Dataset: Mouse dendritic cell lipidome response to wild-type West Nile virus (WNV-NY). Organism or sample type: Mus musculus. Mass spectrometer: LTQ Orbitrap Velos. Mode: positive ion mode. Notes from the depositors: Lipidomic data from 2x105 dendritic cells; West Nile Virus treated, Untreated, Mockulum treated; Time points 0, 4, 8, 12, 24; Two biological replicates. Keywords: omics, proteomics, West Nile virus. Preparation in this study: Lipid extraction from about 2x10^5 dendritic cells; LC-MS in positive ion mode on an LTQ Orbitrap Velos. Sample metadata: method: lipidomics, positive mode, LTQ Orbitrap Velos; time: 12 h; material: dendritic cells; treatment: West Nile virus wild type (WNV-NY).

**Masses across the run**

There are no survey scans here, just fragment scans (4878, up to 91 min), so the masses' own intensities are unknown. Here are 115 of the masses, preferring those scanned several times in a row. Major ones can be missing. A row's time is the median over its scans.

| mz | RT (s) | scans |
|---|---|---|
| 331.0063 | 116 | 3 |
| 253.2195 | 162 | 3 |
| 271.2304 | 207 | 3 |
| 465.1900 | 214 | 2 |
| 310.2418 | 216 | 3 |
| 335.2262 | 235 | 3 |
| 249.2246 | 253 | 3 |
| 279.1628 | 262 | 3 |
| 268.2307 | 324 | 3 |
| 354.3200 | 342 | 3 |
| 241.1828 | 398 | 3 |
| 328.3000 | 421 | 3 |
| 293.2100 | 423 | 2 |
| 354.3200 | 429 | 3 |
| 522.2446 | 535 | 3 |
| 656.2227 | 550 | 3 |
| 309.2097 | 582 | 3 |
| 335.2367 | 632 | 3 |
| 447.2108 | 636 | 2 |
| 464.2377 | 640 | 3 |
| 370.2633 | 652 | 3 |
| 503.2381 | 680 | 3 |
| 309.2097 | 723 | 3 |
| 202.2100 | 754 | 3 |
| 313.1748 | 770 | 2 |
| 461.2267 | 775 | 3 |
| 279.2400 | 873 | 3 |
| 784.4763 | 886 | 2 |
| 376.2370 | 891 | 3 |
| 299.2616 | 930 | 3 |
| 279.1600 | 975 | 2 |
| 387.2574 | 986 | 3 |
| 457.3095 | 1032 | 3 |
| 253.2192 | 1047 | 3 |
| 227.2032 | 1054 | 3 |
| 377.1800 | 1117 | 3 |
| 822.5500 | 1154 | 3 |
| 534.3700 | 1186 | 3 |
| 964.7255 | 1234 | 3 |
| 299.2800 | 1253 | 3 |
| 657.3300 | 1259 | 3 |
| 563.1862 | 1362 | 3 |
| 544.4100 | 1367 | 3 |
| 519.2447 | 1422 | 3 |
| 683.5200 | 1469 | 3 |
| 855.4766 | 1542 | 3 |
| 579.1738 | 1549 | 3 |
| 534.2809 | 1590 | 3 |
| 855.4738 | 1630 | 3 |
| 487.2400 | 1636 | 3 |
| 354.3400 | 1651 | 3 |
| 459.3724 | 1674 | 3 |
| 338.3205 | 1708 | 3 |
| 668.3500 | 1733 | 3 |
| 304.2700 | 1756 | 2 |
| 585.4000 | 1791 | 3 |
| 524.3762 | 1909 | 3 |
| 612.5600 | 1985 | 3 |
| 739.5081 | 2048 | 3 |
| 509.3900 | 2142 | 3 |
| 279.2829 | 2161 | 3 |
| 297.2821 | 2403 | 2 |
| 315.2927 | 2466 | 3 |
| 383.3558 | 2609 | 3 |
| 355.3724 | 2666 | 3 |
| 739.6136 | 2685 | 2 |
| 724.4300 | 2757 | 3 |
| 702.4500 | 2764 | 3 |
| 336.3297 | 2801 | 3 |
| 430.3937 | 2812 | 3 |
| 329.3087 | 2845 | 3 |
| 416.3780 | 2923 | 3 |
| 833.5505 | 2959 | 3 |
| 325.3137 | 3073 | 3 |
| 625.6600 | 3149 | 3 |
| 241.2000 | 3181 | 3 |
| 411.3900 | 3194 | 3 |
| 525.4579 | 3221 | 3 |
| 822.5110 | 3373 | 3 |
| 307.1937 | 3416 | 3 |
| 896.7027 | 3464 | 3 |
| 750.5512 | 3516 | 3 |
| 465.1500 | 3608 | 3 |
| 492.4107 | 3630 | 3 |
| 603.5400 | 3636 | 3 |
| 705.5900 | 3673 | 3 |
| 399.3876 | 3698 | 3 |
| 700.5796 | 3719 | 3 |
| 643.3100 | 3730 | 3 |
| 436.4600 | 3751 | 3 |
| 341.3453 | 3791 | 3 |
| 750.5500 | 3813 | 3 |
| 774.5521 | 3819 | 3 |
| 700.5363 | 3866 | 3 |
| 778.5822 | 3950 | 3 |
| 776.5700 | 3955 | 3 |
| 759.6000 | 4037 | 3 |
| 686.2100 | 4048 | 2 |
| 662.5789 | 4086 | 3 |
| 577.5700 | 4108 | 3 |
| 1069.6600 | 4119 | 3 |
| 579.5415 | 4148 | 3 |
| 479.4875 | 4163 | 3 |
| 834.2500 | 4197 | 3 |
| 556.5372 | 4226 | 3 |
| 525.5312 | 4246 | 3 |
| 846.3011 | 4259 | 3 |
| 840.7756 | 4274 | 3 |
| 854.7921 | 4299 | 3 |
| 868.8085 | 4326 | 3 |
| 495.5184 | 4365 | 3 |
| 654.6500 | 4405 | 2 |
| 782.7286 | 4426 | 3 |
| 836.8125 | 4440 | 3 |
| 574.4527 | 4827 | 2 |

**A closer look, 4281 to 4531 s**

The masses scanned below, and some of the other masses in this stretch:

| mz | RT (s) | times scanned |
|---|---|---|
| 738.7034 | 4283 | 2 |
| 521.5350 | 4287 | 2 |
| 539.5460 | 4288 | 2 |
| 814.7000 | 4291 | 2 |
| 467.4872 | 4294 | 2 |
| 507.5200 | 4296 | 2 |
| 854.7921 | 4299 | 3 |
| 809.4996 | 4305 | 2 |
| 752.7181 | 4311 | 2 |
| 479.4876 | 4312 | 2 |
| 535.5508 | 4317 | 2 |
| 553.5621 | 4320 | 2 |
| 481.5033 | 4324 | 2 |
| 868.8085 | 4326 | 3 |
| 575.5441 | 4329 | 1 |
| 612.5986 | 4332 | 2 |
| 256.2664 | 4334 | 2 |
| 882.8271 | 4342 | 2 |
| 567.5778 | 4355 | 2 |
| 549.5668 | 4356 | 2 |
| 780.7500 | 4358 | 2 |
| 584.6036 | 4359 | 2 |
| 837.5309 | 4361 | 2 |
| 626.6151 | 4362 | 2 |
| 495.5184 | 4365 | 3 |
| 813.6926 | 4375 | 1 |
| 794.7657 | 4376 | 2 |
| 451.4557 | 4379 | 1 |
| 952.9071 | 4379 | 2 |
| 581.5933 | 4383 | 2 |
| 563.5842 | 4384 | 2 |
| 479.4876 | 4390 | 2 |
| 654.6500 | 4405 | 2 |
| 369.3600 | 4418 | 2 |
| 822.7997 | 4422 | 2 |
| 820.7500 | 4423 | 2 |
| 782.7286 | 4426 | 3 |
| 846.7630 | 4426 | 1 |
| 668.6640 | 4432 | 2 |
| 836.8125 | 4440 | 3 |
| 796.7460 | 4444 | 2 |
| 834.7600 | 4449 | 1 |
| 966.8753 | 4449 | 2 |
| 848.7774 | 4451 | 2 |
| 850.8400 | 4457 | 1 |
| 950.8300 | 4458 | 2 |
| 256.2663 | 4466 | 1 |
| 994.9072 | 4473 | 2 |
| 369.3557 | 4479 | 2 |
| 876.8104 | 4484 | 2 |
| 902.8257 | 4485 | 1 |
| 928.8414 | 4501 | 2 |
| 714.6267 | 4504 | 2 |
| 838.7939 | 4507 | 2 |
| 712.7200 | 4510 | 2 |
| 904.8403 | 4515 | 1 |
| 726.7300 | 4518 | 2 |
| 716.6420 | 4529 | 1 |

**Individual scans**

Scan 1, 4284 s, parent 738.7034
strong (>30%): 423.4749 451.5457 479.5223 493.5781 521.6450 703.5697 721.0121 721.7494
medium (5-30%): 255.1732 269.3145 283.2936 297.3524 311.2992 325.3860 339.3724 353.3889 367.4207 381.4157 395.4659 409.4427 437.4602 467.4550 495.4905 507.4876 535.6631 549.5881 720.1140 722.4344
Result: Best ion formula, uncertain: C46H92NO5+. A better scan would help confirm this.

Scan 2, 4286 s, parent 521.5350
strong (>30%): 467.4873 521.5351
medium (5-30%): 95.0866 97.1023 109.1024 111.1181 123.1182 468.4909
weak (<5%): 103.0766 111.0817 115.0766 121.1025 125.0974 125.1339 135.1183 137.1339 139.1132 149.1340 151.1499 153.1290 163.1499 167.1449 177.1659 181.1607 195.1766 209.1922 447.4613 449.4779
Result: Candidate ion formulas, none certain: C35H69O2+ 0.54. Under C35H69O2+: fragment formulas: 467.4873 C31H63O2+, 449.4779 C31H61O+, 447.4613 C31H59O+, 195.1766 C13H23O+, 181.1607 C12H21O+, 177.1659 C13H21+, 167.1449 C11H19O+, 163.1499 C12H19+, 153.1290 C10H17O+, 151.1499 C11H19+, 149.1340 C11H17+, 139.1132 C9H15O+, 137.1339 C10H17+, 135.1183 C10H15+, 125.1339 C9H17+, 125.0974 C8H13O+, 123.1182 C9H15+, 121.1025 C9H13+, 111.1181 C8H15+, 109.1024 C8H13+, 103.0766 C5H11O2+, 97.1023 C7H13+, 95.0866 C7H11+. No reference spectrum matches.

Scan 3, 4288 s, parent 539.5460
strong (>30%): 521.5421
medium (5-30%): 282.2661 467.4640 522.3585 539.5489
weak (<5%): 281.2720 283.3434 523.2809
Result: Best ion formula, uncertain: C35H71O3+.

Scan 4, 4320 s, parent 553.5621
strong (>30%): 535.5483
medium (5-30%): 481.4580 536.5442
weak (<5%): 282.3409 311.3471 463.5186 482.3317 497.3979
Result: Best ion formula, uncertain: C36H73O3+. This ion alone may not settle the call. Confidence 0.55.
Annotated peaks: 535.5483 C36H71O2+ (loss of H2O)

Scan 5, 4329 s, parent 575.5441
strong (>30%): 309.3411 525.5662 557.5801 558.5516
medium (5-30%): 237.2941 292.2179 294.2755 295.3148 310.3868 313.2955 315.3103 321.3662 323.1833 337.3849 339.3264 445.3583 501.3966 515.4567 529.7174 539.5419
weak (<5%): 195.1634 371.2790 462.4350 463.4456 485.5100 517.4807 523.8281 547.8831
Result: Best ion formula, uncertain: C36H72NaO3+. This ion alone may not settle the call.

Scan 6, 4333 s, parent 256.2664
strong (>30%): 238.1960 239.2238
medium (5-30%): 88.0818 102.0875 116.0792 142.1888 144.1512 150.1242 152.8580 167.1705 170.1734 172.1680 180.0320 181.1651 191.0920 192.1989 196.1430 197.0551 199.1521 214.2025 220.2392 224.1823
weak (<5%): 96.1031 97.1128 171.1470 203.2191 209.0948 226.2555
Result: Best ion formula, uncertain: C16H34NO+. A better scan would help confirm this. Some main peaks are unassigned, so the spectrum may be mixed.

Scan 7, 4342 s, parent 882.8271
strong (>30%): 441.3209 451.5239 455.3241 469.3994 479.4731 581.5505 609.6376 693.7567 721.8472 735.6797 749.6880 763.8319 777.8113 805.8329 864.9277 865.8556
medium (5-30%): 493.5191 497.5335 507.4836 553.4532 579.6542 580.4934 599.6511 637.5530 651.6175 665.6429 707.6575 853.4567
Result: Formula: undetermined. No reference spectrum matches.

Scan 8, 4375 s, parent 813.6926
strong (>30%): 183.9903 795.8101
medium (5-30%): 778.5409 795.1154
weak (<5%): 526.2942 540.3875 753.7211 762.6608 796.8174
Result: Best ion formula, uncertain: C47H94N2O6P+. A better scan would help confirm this.

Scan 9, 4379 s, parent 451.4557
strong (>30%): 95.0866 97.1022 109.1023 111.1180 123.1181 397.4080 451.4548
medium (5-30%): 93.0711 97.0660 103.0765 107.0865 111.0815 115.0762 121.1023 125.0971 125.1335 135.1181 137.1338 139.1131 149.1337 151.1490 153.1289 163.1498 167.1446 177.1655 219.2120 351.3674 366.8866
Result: Low-mass fragments fit 125.1335 C9H17+, 111.1180 C8H15+, 97.1022 C7H13+. Candidate ion formulas, none certain: C30H59O2+ 0.47. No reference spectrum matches.

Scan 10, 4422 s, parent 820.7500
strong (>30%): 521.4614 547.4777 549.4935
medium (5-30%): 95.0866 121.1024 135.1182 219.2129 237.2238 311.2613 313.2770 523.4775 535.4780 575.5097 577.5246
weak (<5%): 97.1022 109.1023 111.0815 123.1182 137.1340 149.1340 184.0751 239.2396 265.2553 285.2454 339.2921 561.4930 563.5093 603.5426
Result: Ion C51H98NO6+, likely [M+NH4]+ of C51H94O6; structure open. Confidence 0.98. Likely class: Glycerolipids.
Annotated peaks: 95.0866 C7H11+ | 121.1024 C9H13+ | 123.1182 C9H15+ | 135.1182 C10H15+ | 219.2129 C16H27+ | 237.2238 C16H29O+ | 285.2454 C17H33O3+ | 311.2613 C19H35O3+ | 313.2770 C19H37O3+ | 521.4614 C33H61O4+ | 523.4775 C33H63O4+ | 535.4780 C34H63O4+ | 547.4777 C35H63O4+ | 549.4935 C35H65O4+ | 561.4930 C36H65O4+ | 563.5093 C36H67O4+ | 575.5097 C37H67O4+ | 577.5246 C37H69O4+

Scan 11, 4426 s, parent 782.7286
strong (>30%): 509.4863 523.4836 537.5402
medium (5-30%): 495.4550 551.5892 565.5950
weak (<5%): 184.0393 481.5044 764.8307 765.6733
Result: Composition C48H96NO6+; not identified further. Confidence 0.99.
Annotated peaks: 523.4836 C33H63O4+ | 565.5950 C38H77O2+

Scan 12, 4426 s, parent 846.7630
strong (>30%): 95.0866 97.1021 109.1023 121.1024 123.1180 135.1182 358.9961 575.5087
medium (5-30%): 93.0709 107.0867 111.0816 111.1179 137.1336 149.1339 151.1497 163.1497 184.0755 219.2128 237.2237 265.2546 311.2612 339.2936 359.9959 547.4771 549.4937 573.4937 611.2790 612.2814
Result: Lipid: TG 50:3 (C53H96O6, [M+NH4]+).
Annotated peaks: 93.0709 C7H9+ | 95.0866 C7H11+ | 97.1021 C7H13+ | 107.0867 C8H11+ | 109.1023 C8H13+ | 111.0816 C7H11O+ | 111.1179 C8H15+ | 121.1024 C9H13+ | 123.1180 C9H15+ | 135.1182 C10H15+ | 137.1336 C10H17+ | 149.1339 C11H17+ | 151.1497 C11H19+ | 163.1497 C12H19+ | 219.2128 C16H27+ | 237.2237 C16H29O+ | 265.2546 C18H33O+ | 311.2612 C19H35O3+ | 339.2936 C21H39O3+ | 547.4771 C35H63O4+ | 549.4937 C35H65O4+ | 573.4937 C37H65O4+ | 575.5087 C37H67O4+

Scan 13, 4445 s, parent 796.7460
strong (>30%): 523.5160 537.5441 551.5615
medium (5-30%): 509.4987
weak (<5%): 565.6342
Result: Ion C49H98NO6+, likely [M+NH4]+ of C49H94O6; structure open. Confidence 0.91.
Annotated peaks: 509.4987 C33H65O3+ | 523.5160 C34H67O3+

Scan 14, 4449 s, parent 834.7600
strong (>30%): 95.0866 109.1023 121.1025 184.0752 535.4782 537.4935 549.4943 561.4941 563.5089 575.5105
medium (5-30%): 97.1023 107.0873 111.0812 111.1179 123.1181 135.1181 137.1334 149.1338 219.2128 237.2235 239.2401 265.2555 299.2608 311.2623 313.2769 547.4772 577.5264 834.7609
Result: Lipid: TG 49:2 (C52H96O6, [M+NH4]+).
Annotated peaks: 95.0866 C7H11+ | 97.1023 C7H13+ | 107.0873 C8H11+ | 109.1023 C8H13+ | 111.0812 C7H11O+ | 111.1179 C8H15+ | 121.1025 C9H13+ | 123.1181 C9H15+ | 135.1181 C10H15+ | 137.1334 C10H17+ | 149.1338 C11H17+ | 219.2128 C16H27+ | 237.2235 C16H29O+ | 239.2401 C16H31O+ | 265.2555 C18H33O+ | 299.2608 C18H35O3+ | 311.2623 C19H35O3+ | 313.2769 C19H37O3+ | 535.4782 C34H63O4+ | 537.4935 C34H65O4+ | 547.4772 C35H63O4+ | 549.4943 C35H65O4+ | 561.4941 C36H65O4+ | 563.5089 C36H67O4+ | 575.5105 C37H67O4+ | 577.5264 C37H69O4+ | 834.7609 C52H100NO6+ precursor

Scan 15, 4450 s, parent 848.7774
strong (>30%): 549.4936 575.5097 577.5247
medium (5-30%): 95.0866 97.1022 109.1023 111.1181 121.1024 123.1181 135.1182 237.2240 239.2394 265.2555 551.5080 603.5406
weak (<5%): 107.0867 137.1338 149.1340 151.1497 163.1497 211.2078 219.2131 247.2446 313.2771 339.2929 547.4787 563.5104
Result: Lipid: TG 50:2 (C53H98O6, [M+NH4]+).
Annotated peaks: 95.0866 C7H11+ | 97.1022 C7H13+ | 109.1023 C8H13+ | 111.1181 C8H15+ | 121.1024 C9H13+ | 123.1181 C9H15+ | 135.1182 C10H15+ | 137.1338 C10H17+ | 149.1340 C11H17+ | 237.2240 C16H29O+ | 239.2394 C16H31O+ | 247.2446 C18H31+ | 265.2555 C18H33O+ | 339.2929 C21H39O3+ | 549.4936 C35H65O4+ | 551.5080 C35H67O4+ | 575.5097 C37H67O4+ | 577.5247 C37H69O4+ | 603.5406 C39H71O4+

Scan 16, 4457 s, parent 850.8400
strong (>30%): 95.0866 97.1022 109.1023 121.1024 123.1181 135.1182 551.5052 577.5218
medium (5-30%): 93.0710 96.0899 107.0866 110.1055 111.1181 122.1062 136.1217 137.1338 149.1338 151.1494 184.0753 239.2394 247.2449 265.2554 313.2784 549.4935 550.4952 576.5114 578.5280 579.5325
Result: Low-mass fragments fit 111.1181 C8H15+, 97.1022 C7H13+. Formula: undetermined. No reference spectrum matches.

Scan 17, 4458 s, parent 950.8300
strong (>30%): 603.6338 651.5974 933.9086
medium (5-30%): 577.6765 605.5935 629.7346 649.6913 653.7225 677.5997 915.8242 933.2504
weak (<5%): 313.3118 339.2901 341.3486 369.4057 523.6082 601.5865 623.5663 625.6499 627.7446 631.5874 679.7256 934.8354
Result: Best ion formula, uncertain: C61H108NO6+. A better scan would help confirm this. Confidence 0.73.
Annotated peaks: 577.6765 C41H85+ | 605.5935 C40H77O3+ | 649.6913 C44H89O2+ | 651.5974 C41H79O5+ | 677.5997 C46H77O3+

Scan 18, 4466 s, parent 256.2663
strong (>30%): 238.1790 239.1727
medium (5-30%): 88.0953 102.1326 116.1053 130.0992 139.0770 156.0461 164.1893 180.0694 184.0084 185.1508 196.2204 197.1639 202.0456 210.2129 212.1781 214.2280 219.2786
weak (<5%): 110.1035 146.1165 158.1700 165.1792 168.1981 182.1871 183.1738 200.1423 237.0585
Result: Best ion formula, uncertain: C16H34NO+. A better scan would help confirm this. Some main peaks are unassigned, so the spectrum may be mixed.

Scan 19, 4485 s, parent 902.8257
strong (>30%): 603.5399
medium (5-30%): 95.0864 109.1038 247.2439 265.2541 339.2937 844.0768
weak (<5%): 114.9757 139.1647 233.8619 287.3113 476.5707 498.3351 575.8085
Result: [M+NH4]+ of TG 54:3, C57H104O6 (rule-based lipid annotation).
Annotated peaks: 95.0864 C7H11+ | 109.1038 C8H13+ | 247.2439 C18H31+ | 265.2541 C18H33O+ | 339.2937 C21H39O3+ | 603.5399 C39H71O4+

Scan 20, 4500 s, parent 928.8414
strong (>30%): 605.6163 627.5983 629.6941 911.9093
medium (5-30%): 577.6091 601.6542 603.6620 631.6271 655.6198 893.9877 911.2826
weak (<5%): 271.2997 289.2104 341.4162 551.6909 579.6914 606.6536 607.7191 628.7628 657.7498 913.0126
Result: Best ion formula, uncertain: C59H110NO6+. Confidence 0.75.
Annotated peaks: 627.5983 C39H79O5+

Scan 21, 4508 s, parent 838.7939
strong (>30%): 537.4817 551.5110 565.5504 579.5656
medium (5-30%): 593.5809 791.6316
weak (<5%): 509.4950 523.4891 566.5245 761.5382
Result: Composition C52H104NO6+; not identified further. Confidence 0.92.
Annotated peaks: 551.5110 C35H67O4+

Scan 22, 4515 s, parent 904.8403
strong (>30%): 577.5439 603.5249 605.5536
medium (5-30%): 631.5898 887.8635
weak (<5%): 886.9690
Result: Composition C57H110NO6+; not identified further. Confidence 0.95.
Annotated peaks: 605.5536 C39H73O4+ | 631.5898 C38H79O6+

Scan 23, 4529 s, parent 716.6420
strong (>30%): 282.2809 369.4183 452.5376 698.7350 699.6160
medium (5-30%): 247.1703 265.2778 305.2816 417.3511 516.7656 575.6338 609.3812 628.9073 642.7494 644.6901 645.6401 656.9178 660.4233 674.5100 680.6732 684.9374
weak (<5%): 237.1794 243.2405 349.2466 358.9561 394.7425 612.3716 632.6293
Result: Losses from the precursor: NH3 to 699.6160, HCl to 680.6732. Formula: undetermined. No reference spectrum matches.

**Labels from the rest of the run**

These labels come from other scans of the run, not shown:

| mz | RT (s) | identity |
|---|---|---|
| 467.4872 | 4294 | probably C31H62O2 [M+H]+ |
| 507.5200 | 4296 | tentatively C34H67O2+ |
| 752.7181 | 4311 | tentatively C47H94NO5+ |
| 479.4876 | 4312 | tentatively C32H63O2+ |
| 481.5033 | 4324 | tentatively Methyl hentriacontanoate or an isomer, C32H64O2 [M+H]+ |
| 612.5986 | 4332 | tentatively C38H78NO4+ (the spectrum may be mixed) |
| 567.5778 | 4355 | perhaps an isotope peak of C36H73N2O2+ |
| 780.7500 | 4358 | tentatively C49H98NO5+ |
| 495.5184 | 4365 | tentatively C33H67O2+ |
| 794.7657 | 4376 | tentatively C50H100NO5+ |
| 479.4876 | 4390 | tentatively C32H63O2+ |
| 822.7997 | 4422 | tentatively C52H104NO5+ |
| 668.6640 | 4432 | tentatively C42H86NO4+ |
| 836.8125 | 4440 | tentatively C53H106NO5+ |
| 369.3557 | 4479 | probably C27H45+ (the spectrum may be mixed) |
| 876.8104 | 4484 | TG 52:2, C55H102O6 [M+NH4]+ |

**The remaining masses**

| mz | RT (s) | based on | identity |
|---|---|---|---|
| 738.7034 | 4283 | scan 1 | tentatively C46H92NO5+ |
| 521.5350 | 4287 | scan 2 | unlabelled |
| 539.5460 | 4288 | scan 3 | tentatively C35H71O3+ |
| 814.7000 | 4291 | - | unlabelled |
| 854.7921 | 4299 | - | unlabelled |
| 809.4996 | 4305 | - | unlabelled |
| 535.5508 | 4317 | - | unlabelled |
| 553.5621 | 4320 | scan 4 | tentatively C36H73O3+ |
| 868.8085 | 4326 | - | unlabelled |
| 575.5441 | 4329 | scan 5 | tentatively C36H72NaO3+ |
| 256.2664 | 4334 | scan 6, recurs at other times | tentatively C16H34NO+ (the spectrum may be mixed) (perhaps background, or a peak's tail) |
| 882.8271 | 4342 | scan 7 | unlabelled |
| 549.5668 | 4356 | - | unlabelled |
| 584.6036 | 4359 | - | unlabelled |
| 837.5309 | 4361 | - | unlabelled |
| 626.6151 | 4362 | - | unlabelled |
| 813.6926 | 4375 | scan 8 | tentatively C47H94N2O6P+ |
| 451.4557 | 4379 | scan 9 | unlabelled |
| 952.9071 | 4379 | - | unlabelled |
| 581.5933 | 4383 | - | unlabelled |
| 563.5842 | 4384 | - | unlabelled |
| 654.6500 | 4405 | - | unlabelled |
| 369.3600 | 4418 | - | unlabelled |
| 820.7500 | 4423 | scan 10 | probably C51H94O6 [M+NH4]+ |
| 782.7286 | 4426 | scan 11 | C48H96NO6+ |
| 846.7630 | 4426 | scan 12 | TG 50:3, C53H96O6 [M+NH4]+ |
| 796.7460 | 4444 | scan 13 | probably C49H94O6 [M+NH4]+ |
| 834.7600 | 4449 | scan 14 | TG 49:2, C52H96O6 [M+NH4]+ |
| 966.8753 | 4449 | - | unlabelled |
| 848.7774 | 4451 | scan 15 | TG 50:2, C53H98O6 [M+NH4]+ |
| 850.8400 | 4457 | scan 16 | unlabelled |
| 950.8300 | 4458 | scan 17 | tentatively C61H108NO6+ |
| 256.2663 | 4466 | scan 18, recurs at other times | tentatively C16H34NO+ (the spectrum may be mixed) (perhaps background, or a peak's tail) |
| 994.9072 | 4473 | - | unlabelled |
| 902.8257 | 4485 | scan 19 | TG 54:3, C57H104O6 [M+NH4]+ |
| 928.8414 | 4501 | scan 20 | tentatively C59H110NO6+ |
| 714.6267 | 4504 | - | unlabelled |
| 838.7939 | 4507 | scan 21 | C52H104NO6+ |
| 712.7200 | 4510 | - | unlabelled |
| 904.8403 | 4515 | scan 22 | C57H110NO6+ |
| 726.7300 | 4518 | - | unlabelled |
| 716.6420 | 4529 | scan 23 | unlabelled |